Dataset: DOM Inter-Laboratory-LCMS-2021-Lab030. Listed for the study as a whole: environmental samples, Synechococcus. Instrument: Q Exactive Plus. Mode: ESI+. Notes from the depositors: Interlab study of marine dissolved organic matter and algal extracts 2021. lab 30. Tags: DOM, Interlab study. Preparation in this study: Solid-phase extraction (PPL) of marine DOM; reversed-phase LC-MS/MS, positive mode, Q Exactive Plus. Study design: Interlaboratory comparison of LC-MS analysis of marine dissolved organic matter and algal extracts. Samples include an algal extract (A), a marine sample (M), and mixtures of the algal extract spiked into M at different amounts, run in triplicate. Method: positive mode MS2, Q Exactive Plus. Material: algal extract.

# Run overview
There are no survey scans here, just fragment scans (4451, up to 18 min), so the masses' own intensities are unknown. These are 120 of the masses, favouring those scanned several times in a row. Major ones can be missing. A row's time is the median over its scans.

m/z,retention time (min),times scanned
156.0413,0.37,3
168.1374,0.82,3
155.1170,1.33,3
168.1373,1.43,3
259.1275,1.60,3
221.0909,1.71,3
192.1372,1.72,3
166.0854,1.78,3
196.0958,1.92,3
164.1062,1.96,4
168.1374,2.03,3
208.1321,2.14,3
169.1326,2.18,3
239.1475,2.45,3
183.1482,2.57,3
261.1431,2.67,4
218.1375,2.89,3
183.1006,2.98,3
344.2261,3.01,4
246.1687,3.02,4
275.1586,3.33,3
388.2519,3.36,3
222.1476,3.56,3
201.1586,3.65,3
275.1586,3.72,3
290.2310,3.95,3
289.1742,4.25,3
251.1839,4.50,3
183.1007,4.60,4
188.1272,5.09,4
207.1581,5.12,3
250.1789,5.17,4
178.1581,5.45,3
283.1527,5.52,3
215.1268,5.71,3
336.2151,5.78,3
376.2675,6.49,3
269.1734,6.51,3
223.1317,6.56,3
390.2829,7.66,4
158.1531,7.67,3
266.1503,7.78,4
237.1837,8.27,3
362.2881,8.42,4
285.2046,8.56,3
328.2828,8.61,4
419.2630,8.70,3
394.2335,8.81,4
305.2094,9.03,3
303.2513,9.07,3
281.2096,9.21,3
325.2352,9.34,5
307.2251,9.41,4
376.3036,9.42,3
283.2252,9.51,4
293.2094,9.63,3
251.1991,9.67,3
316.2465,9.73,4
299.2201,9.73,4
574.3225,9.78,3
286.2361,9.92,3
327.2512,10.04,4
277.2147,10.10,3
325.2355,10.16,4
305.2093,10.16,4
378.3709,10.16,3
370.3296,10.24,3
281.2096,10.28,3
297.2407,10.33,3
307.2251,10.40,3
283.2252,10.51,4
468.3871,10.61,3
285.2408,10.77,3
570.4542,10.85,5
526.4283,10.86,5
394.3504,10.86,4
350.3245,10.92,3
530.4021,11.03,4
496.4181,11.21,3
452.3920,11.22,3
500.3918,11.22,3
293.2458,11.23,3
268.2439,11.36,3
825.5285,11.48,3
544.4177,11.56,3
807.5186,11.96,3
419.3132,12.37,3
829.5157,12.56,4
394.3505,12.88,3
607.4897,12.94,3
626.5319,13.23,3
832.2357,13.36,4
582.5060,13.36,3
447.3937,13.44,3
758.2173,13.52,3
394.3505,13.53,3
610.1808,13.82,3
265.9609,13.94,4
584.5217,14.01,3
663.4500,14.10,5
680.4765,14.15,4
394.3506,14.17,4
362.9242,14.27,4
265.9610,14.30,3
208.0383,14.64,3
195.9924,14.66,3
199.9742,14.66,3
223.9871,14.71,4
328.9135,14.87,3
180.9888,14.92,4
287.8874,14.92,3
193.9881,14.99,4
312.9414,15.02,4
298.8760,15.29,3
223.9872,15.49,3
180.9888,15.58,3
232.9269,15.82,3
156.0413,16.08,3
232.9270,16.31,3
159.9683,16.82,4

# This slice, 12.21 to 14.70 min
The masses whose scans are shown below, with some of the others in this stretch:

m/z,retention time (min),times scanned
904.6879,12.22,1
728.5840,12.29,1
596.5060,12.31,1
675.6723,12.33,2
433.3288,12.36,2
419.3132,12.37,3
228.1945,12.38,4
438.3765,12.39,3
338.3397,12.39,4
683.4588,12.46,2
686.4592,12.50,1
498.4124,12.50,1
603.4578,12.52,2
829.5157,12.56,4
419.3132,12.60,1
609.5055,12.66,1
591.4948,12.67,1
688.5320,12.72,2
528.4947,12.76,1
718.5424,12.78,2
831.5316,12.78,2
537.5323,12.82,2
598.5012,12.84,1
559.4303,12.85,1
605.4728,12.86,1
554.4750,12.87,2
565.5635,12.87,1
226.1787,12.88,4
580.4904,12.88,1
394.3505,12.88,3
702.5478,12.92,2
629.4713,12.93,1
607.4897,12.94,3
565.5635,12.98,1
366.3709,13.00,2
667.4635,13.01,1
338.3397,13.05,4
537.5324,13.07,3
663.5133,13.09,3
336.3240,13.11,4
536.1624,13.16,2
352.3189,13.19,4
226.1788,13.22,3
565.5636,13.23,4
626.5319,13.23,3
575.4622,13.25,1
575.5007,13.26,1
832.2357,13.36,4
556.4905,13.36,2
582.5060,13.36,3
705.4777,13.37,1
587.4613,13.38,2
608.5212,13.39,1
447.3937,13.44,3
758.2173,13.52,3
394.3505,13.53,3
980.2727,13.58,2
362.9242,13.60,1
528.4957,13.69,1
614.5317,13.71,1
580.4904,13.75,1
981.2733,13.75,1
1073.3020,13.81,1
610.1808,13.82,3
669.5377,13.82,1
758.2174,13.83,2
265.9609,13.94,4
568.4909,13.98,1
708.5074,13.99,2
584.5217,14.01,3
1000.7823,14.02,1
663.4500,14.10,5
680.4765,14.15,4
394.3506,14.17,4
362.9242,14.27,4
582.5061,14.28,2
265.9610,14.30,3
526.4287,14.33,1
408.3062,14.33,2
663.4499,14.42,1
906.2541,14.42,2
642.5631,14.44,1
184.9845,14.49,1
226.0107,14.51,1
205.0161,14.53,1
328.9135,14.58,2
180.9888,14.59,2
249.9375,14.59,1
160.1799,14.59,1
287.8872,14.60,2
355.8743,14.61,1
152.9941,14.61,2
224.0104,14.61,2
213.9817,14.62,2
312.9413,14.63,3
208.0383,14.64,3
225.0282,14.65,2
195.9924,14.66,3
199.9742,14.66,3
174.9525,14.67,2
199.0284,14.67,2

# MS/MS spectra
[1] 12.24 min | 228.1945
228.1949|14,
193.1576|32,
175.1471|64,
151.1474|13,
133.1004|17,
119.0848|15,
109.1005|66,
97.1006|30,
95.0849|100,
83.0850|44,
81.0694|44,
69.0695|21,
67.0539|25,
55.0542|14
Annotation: Composition C13H26NO2+; not identified further. Class: Fatty Acyls.
Fragment ions: m/z 55.0542 C4H7+; m/z 67.0539 C5H7+; m/z 69.0695 C5H9+; m/z 81.0694 C6H9+; m/z 83.0850 C6H11+; m/z 95.0849 C7H11+; m/z 97.1006 C7H13+; m/z 109.1005 C8H13+; m/z 119.0848 C9H11+; m/z 133.1004 C10H13+; m/z 151.1474 C11H19+; m/z 175.1471 C13H19+; m/z 193.1576 C13H21O+; m/z 228.1949 C13H26NO2+ (precursor)

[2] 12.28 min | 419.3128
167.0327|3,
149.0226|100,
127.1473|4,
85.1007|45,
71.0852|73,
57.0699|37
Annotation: The ion is best explained as C26H43O4+.
Fragment ions: m/z 57.0699 C4H9+; m/z 71.0852 C5H11+; m/z 85.1007 C6H13+; m/z 127.1473 C9H19+; m/z 149.0226 C8H5O3+

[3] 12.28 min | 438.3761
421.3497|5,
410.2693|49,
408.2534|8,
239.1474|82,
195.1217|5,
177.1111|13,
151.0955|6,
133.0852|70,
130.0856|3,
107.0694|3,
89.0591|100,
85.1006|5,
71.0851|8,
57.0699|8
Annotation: Ion C23H52NO6+, likely [M+NH4]+ of C23H48O6; structure open. Class: Organooxygen compounds.
Structure candidates for C23H48O6 [M+NH4]+, most likely first: 2-[2-[2-[2-(2-tridecoxyethoxy)ethoxy]ethoxy]ethoxy]ethanol, CCCCCCCCCCCCCOCCOCCOCCOCCOCCO 0.20; CCCCCCCCCCCC(C)OCCOCCOCCOCCOCCO (in silico) 0.11; none of these 0.69
Fragment ions: m/z 57.0699 C4H9+; m/z 71.0851 C5H11+; m/z 85.1006 C6H13+; m/z 151.0955 C6H15O4+; m/z 195.1217 C8H19O5+; m/z 239.1474 C10H23O6+; m/z 421.3497 C23H49O6+

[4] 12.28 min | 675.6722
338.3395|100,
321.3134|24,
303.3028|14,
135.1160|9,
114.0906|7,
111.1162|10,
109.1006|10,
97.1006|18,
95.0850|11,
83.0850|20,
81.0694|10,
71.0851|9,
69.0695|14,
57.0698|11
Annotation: Composition C44H87N2O2+; not identified further. Class: Fatty Acyls.
Fragment ions: m/z 57.0698 C4H9+; m/z 69.0695 C5H9+; m/z 71.0851 C5H11+; m/z 81.0694 C6H9+; m/z 83.0850 C6H11+; m/z 95.0850 C7H11+; m/z 97.1006 C7H13+; m/z 109.1006 C8H13+; m/z 111.1162 C8H15+; m/z 114.0906 C6H12NO+; m/z 135.1160 C10H15+; m/z 303.3028 C22H39+; m/z 321.3134 C22H41O+; m/z 338.3395 C22H44NO+

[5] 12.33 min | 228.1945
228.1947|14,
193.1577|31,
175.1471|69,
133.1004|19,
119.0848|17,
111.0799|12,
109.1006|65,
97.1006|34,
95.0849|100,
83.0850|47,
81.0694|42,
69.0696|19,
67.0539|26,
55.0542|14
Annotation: Composition C13H26NO2+; not identified further. Class: Fatty Acyls.
Fragment ions: m/z 55.0542 C4H7+; m/z 67.0539 C5H7+; m/z 69.0696 C5H9+; m/z 81.0694 C6H9+; m/z 83.0850 C6H11+; m/z 95.0849 C7H11+; m/z 97.1006 C7H13+; m/z 109.1006 C8H13+; m/z 111.0799 C7H11O+; m/z 119.0848 C9H11+; m/z 133.1004 C10H13+; m/z 175.1471 C13H19+; m/z 193.1577 C13H21O+; m/z 228.1947 C13H26NO2+ (precursor)

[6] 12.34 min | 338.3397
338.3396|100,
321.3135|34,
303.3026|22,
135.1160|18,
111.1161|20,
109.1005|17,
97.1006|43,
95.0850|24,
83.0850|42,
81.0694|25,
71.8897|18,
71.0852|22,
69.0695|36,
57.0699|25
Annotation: Lipid FA 22:1 amide (C22H43NO, [M+H]+), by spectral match. Compound class: fatty acid amide.
Fragment ions: m/z 57.0699 C4H9+; m/z 69.0695 C5H9+; m/z 71.0852 C5H11+; m/z 81.0694 C6H9+; m/z 83.0850 C6H11+; m/z 95.0850 C7H11+; m/z 97.1006 C7H13+; m/z 109.1005 C8H13+; m/z 111.1161 C8H15+; m/z 135.1160 C10H15+; m/z 303.3026 C22H39+; m/z 321.3135 C22H41O+; m/z 338.3396 C22H44NO+ (precursor)

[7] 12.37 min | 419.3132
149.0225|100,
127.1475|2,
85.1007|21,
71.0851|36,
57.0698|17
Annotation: Precursor ion composition C26H43O4+; no structure assigned.
Fragment ions: m/z 57.0698 C4H9+; m/z 71.0851 C5H11+; m/z 85.1007 C6H13+; m/z 149.0225 C8H5O3+

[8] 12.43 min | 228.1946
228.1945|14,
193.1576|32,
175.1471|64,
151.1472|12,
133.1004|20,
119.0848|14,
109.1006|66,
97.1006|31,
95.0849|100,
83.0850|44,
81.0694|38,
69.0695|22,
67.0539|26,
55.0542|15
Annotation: Composition C13H26NO2+; not identified further. Class: Fatty Acyls.
Fragment ions: m/z 55.0542 C4H7+; m/z 67.0539 C5H7+; m/z 69.0695 C5H9+; m/z 81.0694 C6H9+; m/z 83.0850 C6H11+; m/z 95.0849 C7H11+; m/z 97.1006 C7H13+; m/z 109.1006 C8H13+; m/z 119.0848 C9H11+; m/z 133.1004 C10H13+; m/z 151.1472 C11H19+; m/z 175.1471 C13H19+; m/z 193.1576 C13H21O+; m/z 228.1945 C13H26NO2+ (precursor)

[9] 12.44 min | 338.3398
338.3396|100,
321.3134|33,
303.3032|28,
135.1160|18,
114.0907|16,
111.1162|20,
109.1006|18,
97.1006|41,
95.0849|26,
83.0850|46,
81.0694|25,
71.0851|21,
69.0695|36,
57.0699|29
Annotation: Composition C22H44NO+; not identified further. Class: Fatty Acyls. May be an in-source fragment.
Fragment ions: m/z 57.0699 C4H9+; m/z 69.0695 C5H9+; m/z 71.0851 C5H11+; m/z 81.0694 C6H9+; m/z 83.0850 C6H11+; m/z 95.0849 C7H11+; m/z 97.1006 C7H13+; m/z 109.1006 C8H13+; m/z 111.1162 C8H15+; m/z 114.0907 C6H12NO+; m/z 135.1160 C10H15+; m/z 303.3032 C22H39+; m/z 321.3134 C22H41O+; m/z 338.3396 C22H44NO+ (precursor)

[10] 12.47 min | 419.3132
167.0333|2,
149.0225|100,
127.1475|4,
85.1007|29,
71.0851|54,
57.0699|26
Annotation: Formula only (level 4): ion C26H43O4+; adduct uncertain.
Fragment ions: m/z 57.0699 C4H9+; m/z 71.0851 C5H11+; m/z 85.1007 C6H13+; m/z 149.0225 C8H5O3+

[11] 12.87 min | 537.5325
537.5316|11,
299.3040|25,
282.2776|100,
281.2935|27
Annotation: Likely N-[2-(hexadecanoylamino)ethyl]hexadecanamide, CCCCCCCCCCCCCCCC(=O)NCCNC(=O)CCCCCCCCCCCCCCC or a close isomer (C34H68N2O2, [M+H]+). Class: Fatty Acyls.
Fragment ions: m/z 281.2935 C18H37N2+; m/z 282.2776 C18H36NO+; m/z 299.3040 C18H39N2O+; m/z 537.5316 C34H69N2O2+ (precursor)

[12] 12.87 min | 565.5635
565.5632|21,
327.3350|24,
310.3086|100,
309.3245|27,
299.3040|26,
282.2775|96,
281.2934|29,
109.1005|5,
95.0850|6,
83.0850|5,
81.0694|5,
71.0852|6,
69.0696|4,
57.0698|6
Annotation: Likely N-[2-(hexadecanoylamino)ethyl]octadecanamide, CCCCCCCCCCCCCCCCCC(=O)NCCNC(=O)CCCCCCCCCCCCCCC or a close isomer (C36H72N2O2, [M+H]+).
Fragment ions: m/z 57.0698 C4H9+; m/z 69.0696 C5H9+; m/z 71.0852 C5H11+; m/z 81.0694 C6H9+; m/z 83.0850 C6H11+; m/z 95.0850 C7H11+; m/z 109.1005 C8H13+; m/z 281.2934 C18H37N2+; m/z 282.2775 C18H36NO+; m/z 299.3040 C18H39N2O+; m/z 309.3245 C20H41N2+; m/z 310.3086 C20H40NO+; m/z 327.3350 C20H43N2O+; m/z 565.5632 C36H73N2O2+ (precursor)

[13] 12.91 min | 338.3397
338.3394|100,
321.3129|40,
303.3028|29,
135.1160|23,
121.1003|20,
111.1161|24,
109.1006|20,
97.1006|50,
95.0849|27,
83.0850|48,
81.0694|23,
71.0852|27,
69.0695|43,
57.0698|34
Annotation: Ion C22H44NO+, likely [M+H]+ of C22H43NO; structure open. Class: Fatty Acyls.
Fragment ions: m/z 57.0698 C4H9+; m/z 69.0695 C5H9+; m/z 71.0852 C5H11+; m/z 81.0694 C6H9+; m/z 83.0850 C6H11+; m/z 95.0849 C7H11+; m/z 97.1006 C7H13+; m/z 109.1006 C8H13+; m/z 111.1161 C8H15+; m/z 121.1003 C9H13+; m/z 135.1160 C10H15+; m/z 303.3028 C22H39+; m/z 321.3129 C22H41O+; m/z 338.3394 C22H44NO+ (precursor)

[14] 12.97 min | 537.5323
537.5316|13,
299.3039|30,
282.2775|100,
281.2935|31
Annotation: Likely N-[2-(hexadecanoylamino)ethyl]hexadecanamide, CCCCCCCCCCCCCCCC(=O)NCCNC(=O)CCCCCCCCCCCCCCC or a close isomer (C34H68N2O2, [M+H]+). Class: Fatty Acyls.
Fragment ions: m/z 281.2935 C18H37N2+; m/z 282.2775 C18H36NO+; m/z 299.3039 C18H39N2O+; m/z 537.5316 C34H69N2O2+ (precursor)

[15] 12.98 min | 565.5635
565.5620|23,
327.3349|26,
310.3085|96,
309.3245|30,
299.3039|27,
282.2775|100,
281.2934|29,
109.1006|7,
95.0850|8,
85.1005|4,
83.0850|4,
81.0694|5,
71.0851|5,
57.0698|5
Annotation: Likely N-[2-(hexadecanoylamino)ethyl]octadecanamide, CCCCCCCCCCCCCCCCCC(=O)NCCNC(=O)CCCCCCCCCCCCCCC or a close isomer (C36H72N2O2, [M+H]+).
Fragment ions: m/z 57.0698 C4H9+; m/z 71.0851 C5H11+; m/z 81.0694 C6H9+; m/z 83.0850 C6H11+; m/z 95.0850 C7H11+; m/z 109.1006 C8H13+; m/z 281.2934 C18H37N2+; m/z 282.2775 C18H36NO+; m/z 299.3039 C18H39N2O+; m/z 309.3245 C20H41N2+; m/z 310.3085 C20H40NO+; m/z 327.3349 C20H43N2O+; m/z 565.5620 C36H73N2O2+ (precursor)

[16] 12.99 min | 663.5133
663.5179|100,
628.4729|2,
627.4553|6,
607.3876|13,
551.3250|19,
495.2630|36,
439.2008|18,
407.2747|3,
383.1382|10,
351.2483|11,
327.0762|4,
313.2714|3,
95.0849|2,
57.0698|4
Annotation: Low-mass fragments fit 95.0849 C7H11+, 57.0698 C4H9+.

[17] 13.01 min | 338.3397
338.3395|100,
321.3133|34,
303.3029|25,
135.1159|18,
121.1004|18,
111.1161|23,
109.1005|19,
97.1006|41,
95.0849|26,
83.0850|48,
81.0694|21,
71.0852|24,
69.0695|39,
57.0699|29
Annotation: Ion C22H44NO+, likely [M+H]+ of C22H43NO; structure open. Class: Fatty Acyls.
Fragment ions: m/z 57.0699 C4H9+; m/z 69.0695 C5H9+; m/z 71.0852 C5H11+; m/z 81.0694 C6H9+; m/z 83.0850 C6H11+; m/z 95.0849 C7H11+; m/z 97.1006 C7H13+; m/z 109.1005 C8H13+; m/z 111.1161 C8H15+; m/z 121.1004 C9H13+; m/z 135.1159 C10H15+; m/z 303.3029 C22H39+; m/z 321.3133 C22H41O+; m/z 338.3395 C22H44NO+ (precursor)

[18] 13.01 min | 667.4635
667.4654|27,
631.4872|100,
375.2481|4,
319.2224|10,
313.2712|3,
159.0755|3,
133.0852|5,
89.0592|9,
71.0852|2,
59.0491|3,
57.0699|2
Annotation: Neutral losses: HCl to 631.4872. Low-mass fragments fit 89.0592 C4H9O2+.

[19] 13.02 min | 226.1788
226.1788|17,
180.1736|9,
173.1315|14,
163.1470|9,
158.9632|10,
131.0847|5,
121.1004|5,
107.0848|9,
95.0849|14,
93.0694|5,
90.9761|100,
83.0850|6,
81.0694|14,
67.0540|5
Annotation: Tentative composition C13H24NO2+.

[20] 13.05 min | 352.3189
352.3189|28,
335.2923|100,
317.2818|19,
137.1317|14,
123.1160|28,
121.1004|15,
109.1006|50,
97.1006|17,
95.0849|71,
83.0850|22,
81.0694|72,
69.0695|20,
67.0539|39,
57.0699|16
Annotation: A weak lead: FA 22:3, C22H38O2, [M+NH4]+.
Fragment ions: m/z 57.0699 C4H9+; m/z 67.0539 C5H7+; m/z 69.0695 C5H9+; m/z 81.0694 C6H9+; m/z 83.0850 C6H11+; m/z 95.0849 C7H11+; m/z 97.1006 C7H13+; m/z 109.1006 C8H13+; m/z 121.1004 C9H13+; m/z 123.1160 C9H15+; m/z 137.1317 C10H17+; m/z 317.2818 C22H37O+; m/z 335.2923 C22H39O2+; m/z 352.3189 C22H42NO2+ (precursor)

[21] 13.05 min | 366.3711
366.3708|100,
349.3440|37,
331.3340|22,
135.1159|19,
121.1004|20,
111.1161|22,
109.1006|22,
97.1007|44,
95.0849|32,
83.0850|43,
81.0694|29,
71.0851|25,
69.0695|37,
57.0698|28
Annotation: Ion C24H48NO+, likely [M+H]+ of C24H47NO; structure open. Class: Fatty Acyls.
Fragment ions: m/z 57.0698 C4H9+; m/z 69.0695 C5H9+; m/z 71.0851 C5H11+; m/z 81.0694 C6H9+; m/z 83.0850 C6H11+; m/z 95.0849 C7H11+; m/z 97.1007 C7H13+; m/z 109.1006 C8H13+; m/z 111.1161 C8H15+; m/z 121.1004 C9H13+; m/z 135.1159 C10H15+; m/z 331.3340 C24H43+; m/z 349.3440 C24H45O+; m/z 366.3708 C24H48NO+ (precursor)

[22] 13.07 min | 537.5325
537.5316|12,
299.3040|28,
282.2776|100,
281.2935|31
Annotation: Likely N-[2-(hexadecanoylamino)ethyl]hexadecanamide, CCCCCCCCCCCCCCCC(=O)NCCNC(=O)CCCCCCCCCCCCCCC or a close isomer (C34H68N2O2, [M+H]+). Class: Fatty Acyls.
Fragment ions: m/z 281.2935 C18H37N2+; m/z 282.2776 C18H36NO+; m/z 299.3040 C18H39N2O+; m/z 537.5316 C34H69N2O2+ (precursor)

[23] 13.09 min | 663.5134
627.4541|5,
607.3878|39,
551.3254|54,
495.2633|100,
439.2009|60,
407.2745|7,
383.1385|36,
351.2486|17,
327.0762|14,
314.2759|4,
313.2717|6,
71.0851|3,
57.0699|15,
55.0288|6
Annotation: Low-mass fragments fit 57.0699 C4H9+, 55.0288 C2H3N2+.

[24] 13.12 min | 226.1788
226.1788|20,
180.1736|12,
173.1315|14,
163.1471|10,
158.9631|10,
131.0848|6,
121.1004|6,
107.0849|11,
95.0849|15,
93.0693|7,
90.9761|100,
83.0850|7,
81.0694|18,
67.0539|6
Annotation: Tentative composition C13H24NO2+.

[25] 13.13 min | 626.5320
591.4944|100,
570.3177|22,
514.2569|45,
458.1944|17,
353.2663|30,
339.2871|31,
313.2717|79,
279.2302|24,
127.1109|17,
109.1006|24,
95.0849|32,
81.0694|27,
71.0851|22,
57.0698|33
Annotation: Ion C37H72NO6+, likely [M+NH4]+ of C37H68O6; structure open. Class: Glycerolipids.
Fragment ions: m/z 57.0698 C4H9+; m/z 71.0851 C5H11+; m/z 81.0694 C6H9+; m/z 95.0849 C7H11+; m/z 109.1006 C8H13+; m/z 127.1109 C8H15O+; m/z 279.2302 C18H31O2+; m/z 313.2717 C19H37O3+; m/z 339.2871 C21H39O3+; m/z 353.2663 C21H37O4+; m/z 591.4944 C37H67O5+

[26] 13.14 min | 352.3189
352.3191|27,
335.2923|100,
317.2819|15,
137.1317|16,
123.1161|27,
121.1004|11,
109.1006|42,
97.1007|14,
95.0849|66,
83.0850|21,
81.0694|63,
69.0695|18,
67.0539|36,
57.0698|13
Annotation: A weak lead: FA 22:3, C22H38O2, [M+NH4]+.
Fragment ions: m/z 57.0698 C4H9+; m/z 67.0539 C5H7+; m/z 69.0695 C5H9+; m/z 81.0694 C6H9+; m/z 83.0850 C6H11+; m/z 95.0849 C7H11+; m/z 97.1007 C7H13+; m/z 109.1006 C8H13+; m/z 121.1004 C9H13+; m/z 123.1161 C9H15+; m/z 137.1317 C10H17+; m/z 317.2819 C22H37O+; m/z 335.2923 C22H39O2+; m/z 352.3191 C22H42NO2+ (precursor)

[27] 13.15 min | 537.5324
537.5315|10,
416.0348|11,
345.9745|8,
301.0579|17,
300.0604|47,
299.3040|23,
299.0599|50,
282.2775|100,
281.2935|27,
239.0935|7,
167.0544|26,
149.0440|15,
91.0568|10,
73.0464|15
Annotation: Tentative composition C34H69N2O2+. This scan alone may not settle the call. Some main peaks are unassigned, so the spectrum may be mixed.

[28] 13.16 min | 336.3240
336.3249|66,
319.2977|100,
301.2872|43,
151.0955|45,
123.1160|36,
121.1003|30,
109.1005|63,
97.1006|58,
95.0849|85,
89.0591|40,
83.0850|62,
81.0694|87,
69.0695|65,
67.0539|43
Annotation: A weak lead: FA 22:2 amide, C22H41NO, [M+H]+.
Fragment ions: m/z 67.0539 C5H7+; m/z 69.0695 C5H9+; m/z 81.0694 C6H9+; m/z 83.0850 C6H11+; m/z 95.0849 C7H11+; m/z 97.1006 C7H13+; m/z 109.1005 C8H13+; m/z 121.1003 C9H13+; m/z 123.1160 C9H15+; m/z 301.2872 C22H37+; m/z 319.2977 C22H39O+; m/z 336.3249 C22H42NO+ (precursor)

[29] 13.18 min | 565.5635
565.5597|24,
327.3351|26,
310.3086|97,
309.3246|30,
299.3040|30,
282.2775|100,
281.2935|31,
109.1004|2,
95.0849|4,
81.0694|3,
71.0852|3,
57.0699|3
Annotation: Likely N-[2-(hexadecanoylamino)ethyl]octadecanamide, CCCCCCCCCCCCCCCCCC(=O)NCCNC(=O)CCCCCCCCCCCCCCC or a close isomer (C36H72N2O2, [M+H]+). Class: Fatty Acyls.
Fragment ions: m/z 281.2935 C18H37N2+; m/z 282.2775 C18H36NO+; m/z 299.3040 C18H39N2O+; m/z 309.3246 C20H41N2+; m/z 310.3086 C20H40NO+; m/z 327.3351 C20H43N2O+; m/z 565.5597 C36H73N2O2+ (precursor)

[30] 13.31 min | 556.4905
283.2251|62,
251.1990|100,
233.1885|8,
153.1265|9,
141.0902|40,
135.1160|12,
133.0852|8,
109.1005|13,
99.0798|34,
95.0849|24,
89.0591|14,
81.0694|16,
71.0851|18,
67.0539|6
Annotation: Ion C33H66NO5+, likely [M+NH4]+ of C33H62O5; structure open.
Fragment ions: m/z 67.0539 C5H7+; m/z 71.0851 C5H11+; m/z 81.0694 C6H9+; m/z 95.0849 C7H11+; m/z 99.0798 C6H11O+; m/z 109.1005 C8H13+; m/z 135.1160 C10H15+; m/z 141.0902 C8H13O2+; m/z 153.1265 C10H17O+; m/z 233.1885 C16H25O+; m/z 251.1990 C16H27O2+; m/z 283.2251 C17H31O3+

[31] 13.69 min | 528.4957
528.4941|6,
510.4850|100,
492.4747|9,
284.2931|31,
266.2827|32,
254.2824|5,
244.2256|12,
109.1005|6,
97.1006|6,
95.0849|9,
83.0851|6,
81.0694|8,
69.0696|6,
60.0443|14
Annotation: Ion C32H66NO4+, likely [M+H]+ of C32H65NO4; structure open. Class: Sphingolipids.
Fragment ions: m/z 60.0443 C2H6NO+; m/z 69.0696 C5H9+; m/z 81.0694 C6H9+; m/z 83.0851 C6H11+; m/z 95.0849 C7H11+; m/z 97.1006 C7H13+; m/z 109.1005 C8H13+; m/z 244.2256 C14H30NO2+; m/z 254.2824 C17H36N+; m/z 266.2827 C18H36N+; m/z 284.2931 C18H38NO+; m/z 492.4747 C32H62NO2+; m/z 510.4850 C32H64NO3+; m/z 528.4941 C32H66NO4+ (precursor)

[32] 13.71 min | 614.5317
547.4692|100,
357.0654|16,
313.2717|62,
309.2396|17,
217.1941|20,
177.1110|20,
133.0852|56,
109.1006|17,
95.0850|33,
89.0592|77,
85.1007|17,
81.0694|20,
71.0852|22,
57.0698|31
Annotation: Ion C36H72NO6+, likely [M+NH4]+ of C36H68O6; structure open. Class: Glycerolipids.
Fragment ions: m/z 57.0698 C4H9+; m/z 71.0852 C5H11+; m/z 81.0694 C6H9+; m/z 85.1007 C6H13+; m/z 95.0850 C7H11+; m/z 109.1006 C8H13+; m/z 217.1941 C16H25+; m/z 309.2396 C19H33O3+; m/z 313.2717 C19H37O3+; m/z 547.4692 C35H63O4+

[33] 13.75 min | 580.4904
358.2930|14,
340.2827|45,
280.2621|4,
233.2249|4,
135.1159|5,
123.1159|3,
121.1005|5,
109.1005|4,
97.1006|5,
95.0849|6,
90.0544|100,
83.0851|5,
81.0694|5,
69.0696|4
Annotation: Composition C35H66NO5+; not identified further. Class: Carboxylic acids and derivatives.
Fragment ions: m/z 69.0696 C5H9+; m/z 81.0694 C6H9+; m/z 83.0851 C6H11+; m/z 90.0544 C3H8NO2+; m/z 95.0849 C7H11+; m/z 97.1006 C7H13+; m/z 121.1005 C9H13+; m/z 135.1159 C10H15+; m/z 280.2621 C18H34NO+; m/z 340.2827 C20H38NO3+; m/z 358.2930 C20H40NO4+

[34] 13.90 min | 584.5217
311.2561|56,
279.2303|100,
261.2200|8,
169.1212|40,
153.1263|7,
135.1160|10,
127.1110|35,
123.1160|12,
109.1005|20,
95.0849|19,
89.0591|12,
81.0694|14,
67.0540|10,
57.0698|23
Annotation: Ion C35H70NO5+, likely [M+NH4]+ of C35H66O5; structure open.
Fragment ions: m/z 57.0698 C4H9+; m/z 67.0540 C5H7+; m/z 81.0694 C6H9+; m/z 95.0849 C7H11+; m/z 109.1005 C8H13+; m/z 123.1160 C9H15+; m/z 127.1110 C8H15O+; m/z 135.1160 C10H15+; m/z 153.1263 C10H17O+; m/z 169.1212 C10H17O2+; m/z 261.2200 C18H29O+; m/z 279.2303 C18H31O2+; m/z 311.2561 C19H35O3+

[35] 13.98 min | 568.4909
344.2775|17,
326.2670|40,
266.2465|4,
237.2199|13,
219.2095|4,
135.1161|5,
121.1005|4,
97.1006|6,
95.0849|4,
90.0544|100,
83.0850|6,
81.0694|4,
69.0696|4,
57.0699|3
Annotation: Composition C34H66NO5+; not identified further. Class: Carboxylic acids and derivatives.
Fragment ions: m/z 69.0696 C5H9+; m/z 81.0694 C6H9+; m/z 83.0850 C6H11+; m/z 90.0544 C3H8NO2+; m/z 97.1006 C7H13+; m/z 121.1005 C9H13+; m/z 135.1161 C10H15+; m/z 237.2199 C16H29O+; m/z 266.2465 C17H32NO+; m/z 326.2670 C19H36NO3+; m/z 344.2775 C19H38NO4+

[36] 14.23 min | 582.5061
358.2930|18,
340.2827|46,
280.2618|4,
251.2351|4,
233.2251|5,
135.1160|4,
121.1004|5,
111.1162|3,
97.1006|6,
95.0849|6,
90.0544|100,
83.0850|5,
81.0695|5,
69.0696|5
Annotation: Composition C35H68NO5+; not identified further. Class: Carboxylic acids and derivatives.
Fragment ions: m/z 69.0696 C5H9+; m/z 81.0695 C6H9+; m/z 83.0850 C6H11+; m/z 90.0544 C3H8NO2+; m/z 95.0849 C7H11+; m/z 97.1006 C7H13+; m/z 121.1004 C9H13+; m/z 135.1160 C10H15+; m/z 233.2251 C17H29+; m/z 340.2827 C20H38NO3+; m/z 358.2930 C20H40NO4+

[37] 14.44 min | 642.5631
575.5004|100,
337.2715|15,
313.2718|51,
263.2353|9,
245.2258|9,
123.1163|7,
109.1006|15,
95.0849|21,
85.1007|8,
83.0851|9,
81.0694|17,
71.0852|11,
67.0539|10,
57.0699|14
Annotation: Composition C38H76NO6+; not identified further.
Fragment ions: m/z 57.0699 C4H9+; m/z 67.0539 C5H7+; m/z 71.0852 C5H11+; m/z 81.0694 C6H9+; m/z 83.0851 C6H11+; m/z 85.1007 C6H13+; m/z 95.0849 C7H11+; m/z 109.1006 C8H13+; m/z 123.1163 C9H15+; m/z 245.2258 C18H29+; m/z 263.2353 C18H31O+; m/z 313.2718 C19H37O3+; m/z 337.2715 C21H37O3+; m/z 575.5004 C37H67O4+

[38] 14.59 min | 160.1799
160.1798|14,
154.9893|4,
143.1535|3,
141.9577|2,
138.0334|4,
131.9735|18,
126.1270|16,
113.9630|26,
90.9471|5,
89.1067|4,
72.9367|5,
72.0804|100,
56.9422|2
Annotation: Composition C8H22N3+; not identified further. Class: Organonitrogen compounds.
Fragment ions: m/z 72.0804 C4H10N+; m/z 160.1798 C8H22N3+ (precursor)

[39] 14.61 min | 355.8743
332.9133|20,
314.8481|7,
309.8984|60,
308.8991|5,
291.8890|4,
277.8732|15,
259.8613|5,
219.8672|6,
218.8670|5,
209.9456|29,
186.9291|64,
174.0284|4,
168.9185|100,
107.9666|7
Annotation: Likely inorganic or metal-containing ion.

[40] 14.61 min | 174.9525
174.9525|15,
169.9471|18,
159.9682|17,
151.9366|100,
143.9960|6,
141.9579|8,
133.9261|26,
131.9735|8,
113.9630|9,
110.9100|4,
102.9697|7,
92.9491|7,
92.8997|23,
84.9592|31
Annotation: Likely inorganic or metal-containing ion.

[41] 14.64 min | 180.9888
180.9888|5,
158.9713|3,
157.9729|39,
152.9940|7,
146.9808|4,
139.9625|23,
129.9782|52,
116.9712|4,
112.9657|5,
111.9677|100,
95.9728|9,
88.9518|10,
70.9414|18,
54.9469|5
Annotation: Likely inorganic or metal-containing ion.

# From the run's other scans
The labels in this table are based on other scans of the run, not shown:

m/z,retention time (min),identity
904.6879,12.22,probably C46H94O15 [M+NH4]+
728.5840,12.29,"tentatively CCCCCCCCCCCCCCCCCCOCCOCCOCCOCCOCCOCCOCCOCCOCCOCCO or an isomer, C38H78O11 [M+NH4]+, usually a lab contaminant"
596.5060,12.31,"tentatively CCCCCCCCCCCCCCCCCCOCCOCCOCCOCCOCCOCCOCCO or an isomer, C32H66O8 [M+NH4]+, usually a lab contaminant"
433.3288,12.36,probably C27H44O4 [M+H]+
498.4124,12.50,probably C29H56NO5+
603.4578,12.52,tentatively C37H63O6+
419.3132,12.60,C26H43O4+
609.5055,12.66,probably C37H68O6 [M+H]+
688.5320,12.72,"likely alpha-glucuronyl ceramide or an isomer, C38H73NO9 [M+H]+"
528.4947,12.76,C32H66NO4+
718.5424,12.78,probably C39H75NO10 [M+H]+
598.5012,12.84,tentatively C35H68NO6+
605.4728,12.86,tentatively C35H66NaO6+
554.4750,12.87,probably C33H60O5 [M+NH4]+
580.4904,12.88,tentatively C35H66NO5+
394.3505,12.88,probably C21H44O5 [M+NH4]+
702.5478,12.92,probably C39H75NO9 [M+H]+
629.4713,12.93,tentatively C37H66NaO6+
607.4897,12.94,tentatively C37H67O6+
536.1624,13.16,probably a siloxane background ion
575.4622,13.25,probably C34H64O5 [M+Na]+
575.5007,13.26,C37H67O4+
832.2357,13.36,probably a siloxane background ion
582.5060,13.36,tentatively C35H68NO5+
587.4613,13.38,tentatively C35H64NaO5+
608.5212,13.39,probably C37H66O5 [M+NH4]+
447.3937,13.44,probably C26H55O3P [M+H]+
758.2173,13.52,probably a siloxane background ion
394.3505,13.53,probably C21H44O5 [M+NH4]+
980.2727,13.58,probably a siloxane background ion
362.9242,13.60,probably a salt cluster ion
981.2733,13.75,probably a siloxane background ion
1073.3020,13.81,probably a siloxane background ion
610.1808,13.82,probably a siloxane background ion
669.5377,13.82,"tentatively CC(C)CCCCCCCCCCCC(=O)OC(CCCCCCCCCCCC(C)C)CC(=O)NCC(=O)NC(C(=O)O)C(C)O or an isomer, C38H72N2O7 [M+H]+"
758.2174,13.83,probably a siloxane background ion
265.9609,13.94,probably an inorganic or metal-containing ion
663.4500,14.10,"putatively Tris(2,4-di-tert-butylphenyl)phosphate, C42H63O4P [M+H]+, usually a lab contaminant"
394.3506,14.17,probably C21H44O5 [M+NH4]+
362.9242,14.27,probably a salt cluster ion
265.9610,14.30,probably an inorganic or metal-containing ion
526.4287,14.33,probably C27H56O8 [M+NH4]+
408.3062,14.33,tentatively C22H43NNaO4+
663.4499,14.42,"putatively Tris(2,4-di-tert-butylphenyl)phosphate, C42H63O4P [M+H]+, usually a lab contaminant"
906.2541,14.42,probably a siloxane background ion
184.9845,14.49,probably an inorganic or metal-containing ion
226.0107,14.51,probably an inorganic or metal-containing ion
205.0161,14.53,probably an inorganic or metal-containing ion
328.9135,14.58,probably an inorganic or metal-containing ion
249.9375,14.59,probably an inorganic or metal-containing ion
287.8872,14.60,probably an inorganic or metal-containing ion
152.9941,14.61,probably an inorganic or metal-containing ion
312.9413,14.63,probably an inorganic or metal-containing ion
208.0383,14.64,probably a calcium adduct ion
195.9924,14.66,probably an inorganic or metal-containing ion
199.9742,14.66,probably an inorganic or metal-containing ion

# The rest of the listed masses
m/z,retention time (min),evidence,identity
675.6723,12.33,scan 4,C44H87N2O2+
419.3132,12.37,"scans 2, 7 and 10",C26H43O4+
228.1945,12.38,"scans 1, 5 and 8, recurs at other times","C13H26NO2+ (perhaps background, or a peak's tail)"
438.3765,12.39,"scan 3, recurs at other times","probably C23H48O6 [M+NH4]+ (perhaps background, or a peak's tail)"
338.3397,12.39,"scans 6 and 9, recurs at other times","putatively FA 22:1 amide, C22H43NO [M+H]+, usually a lab contaminant (perhaps background, or a peak's tail)"
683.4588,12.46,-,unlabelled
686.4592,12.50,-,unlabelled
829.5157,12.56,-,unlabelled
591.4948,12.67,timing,probably [M+H-H2O]+ of the molecule that gives 609.5055 (C37H68O6)
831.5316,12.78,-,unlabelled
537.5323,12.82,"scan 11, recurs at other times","likely N-[2-(hexadecanoylamino)ethyl]hexadecanamide or an isomer, C34H68N2O2 [M+H]+, usually a lab contaminant (perhaps background, or a peak's tail)"
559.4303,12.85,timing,probably [M+Na]+ of the molecule that gives 554.4750 (C33H60O5)
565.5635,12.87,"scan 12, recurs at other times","likely N-[2-(hexadecanoylamino)ethyl]octadecanamide or an isomer, C36H72N2O2 [M+H]+, usually a lab contaminant (perhaps background, or a peak's tail)"
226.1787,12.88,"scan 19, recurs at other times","tentatively C13H24NO2+ (perhaps background, or a peak's tail)"
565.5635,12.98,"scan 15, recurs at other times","likely N-[2-(hexadecanoylamino)ethyl]octadecanamide or an isomer, C36H72N2O2 [M+H]+, usually a lab contaminant (perhaps background, or a peak's tail)"
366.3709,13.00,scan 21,probably C24H47NO [M+H]+
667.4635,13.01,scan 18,unlabelled
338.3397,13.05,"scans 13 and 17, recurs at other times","probably C22H43NO [M+H]+ (perhaps background, or a peak's tail)"
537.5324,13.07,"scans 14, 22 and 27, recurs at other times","likely N-[2-(hexadecanoylamino)ethyl]hexadecanamide or an isomer, C34H68N2O2 [M+H]+, usually a lab contaminant (perhaps background, or a peak's tail)"
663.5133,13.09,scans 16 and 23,unlabelled
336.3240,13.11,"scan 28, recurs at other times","tentatively FA 22:2 amide, C22H41NO [M+H]+, usually a lab contaminant (perhaps background, or a peak's tail)"
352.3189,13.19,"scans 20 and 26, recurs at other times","tentatively FA 22:3, C22H38O2 [M+NH4]+ (perhaps background, or a peak's tail)"
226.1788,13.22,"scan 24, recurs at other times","tentatively C13H24NO2+ (perhaps background, or a peak's tail)"
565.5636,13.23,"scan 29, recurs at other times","likely N-[2-(hexadecanoylamino)ethyl]octadecanamide or an isomer, C36H72N2O2 [M+H]+, usually a lab contaminant (perhaps background, or a peak's tail)"
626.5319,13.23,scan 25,probably C37H68O6 [M+NH4]+
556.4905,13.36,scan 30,probably C33H62O5 [M+NH4]+
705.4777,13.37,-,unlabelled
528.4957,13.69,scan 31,probably C32H65NO4 [M+H]+
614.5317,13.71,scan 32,probably C36H68O6 [M+NH4]+
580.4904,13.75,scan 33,C35H66NO5+
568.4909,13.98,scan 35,C34H66NO5+
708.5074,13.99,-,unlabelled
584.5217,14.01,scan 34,probably C35H66O5 [M+NH4]+
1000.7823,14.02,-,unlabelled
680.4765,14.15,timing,"probably [M+NH4]+ of the molecule that gives 663.4500 (putatively Tris(2,4-di-tert-butylphenyl)phosphate), usually a lab contaminant"
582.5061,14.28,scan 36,C35H68NO5+
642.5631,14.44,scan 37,C38H76NO6+
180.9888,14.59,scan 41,probably an inorganic or metal-containing ion
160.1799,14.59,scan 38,C8H22N3+
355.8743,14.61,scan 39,probably an inorganic or metal-containing ion
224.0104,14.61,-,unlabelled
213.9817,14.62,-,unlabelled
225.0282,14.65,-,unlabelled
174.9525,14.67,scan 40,probably an inorganic or metal-containing ion
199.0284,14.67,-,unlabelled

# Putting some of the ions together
- At 12.66 min, 2 masses probably come from one molecule, C37H68O6: 609.5055 [M+H]+ and 591.4948 [M+H-H2O]+.
- At 12.87 min, 2 masses probably come from one molecule, C33H60O5: 554.4750 [M+NH4]+ and 559.4303 [M+Na]+.
- At 14.10 min, 2 masses probably come from one molecule, putatively Tris(2,4-di-tert-butylphenyl)phosphate (C42H63O4P), usually a lab contaminant: 663.4500 [M+H]+ and 680.4765 [M+NH4]+.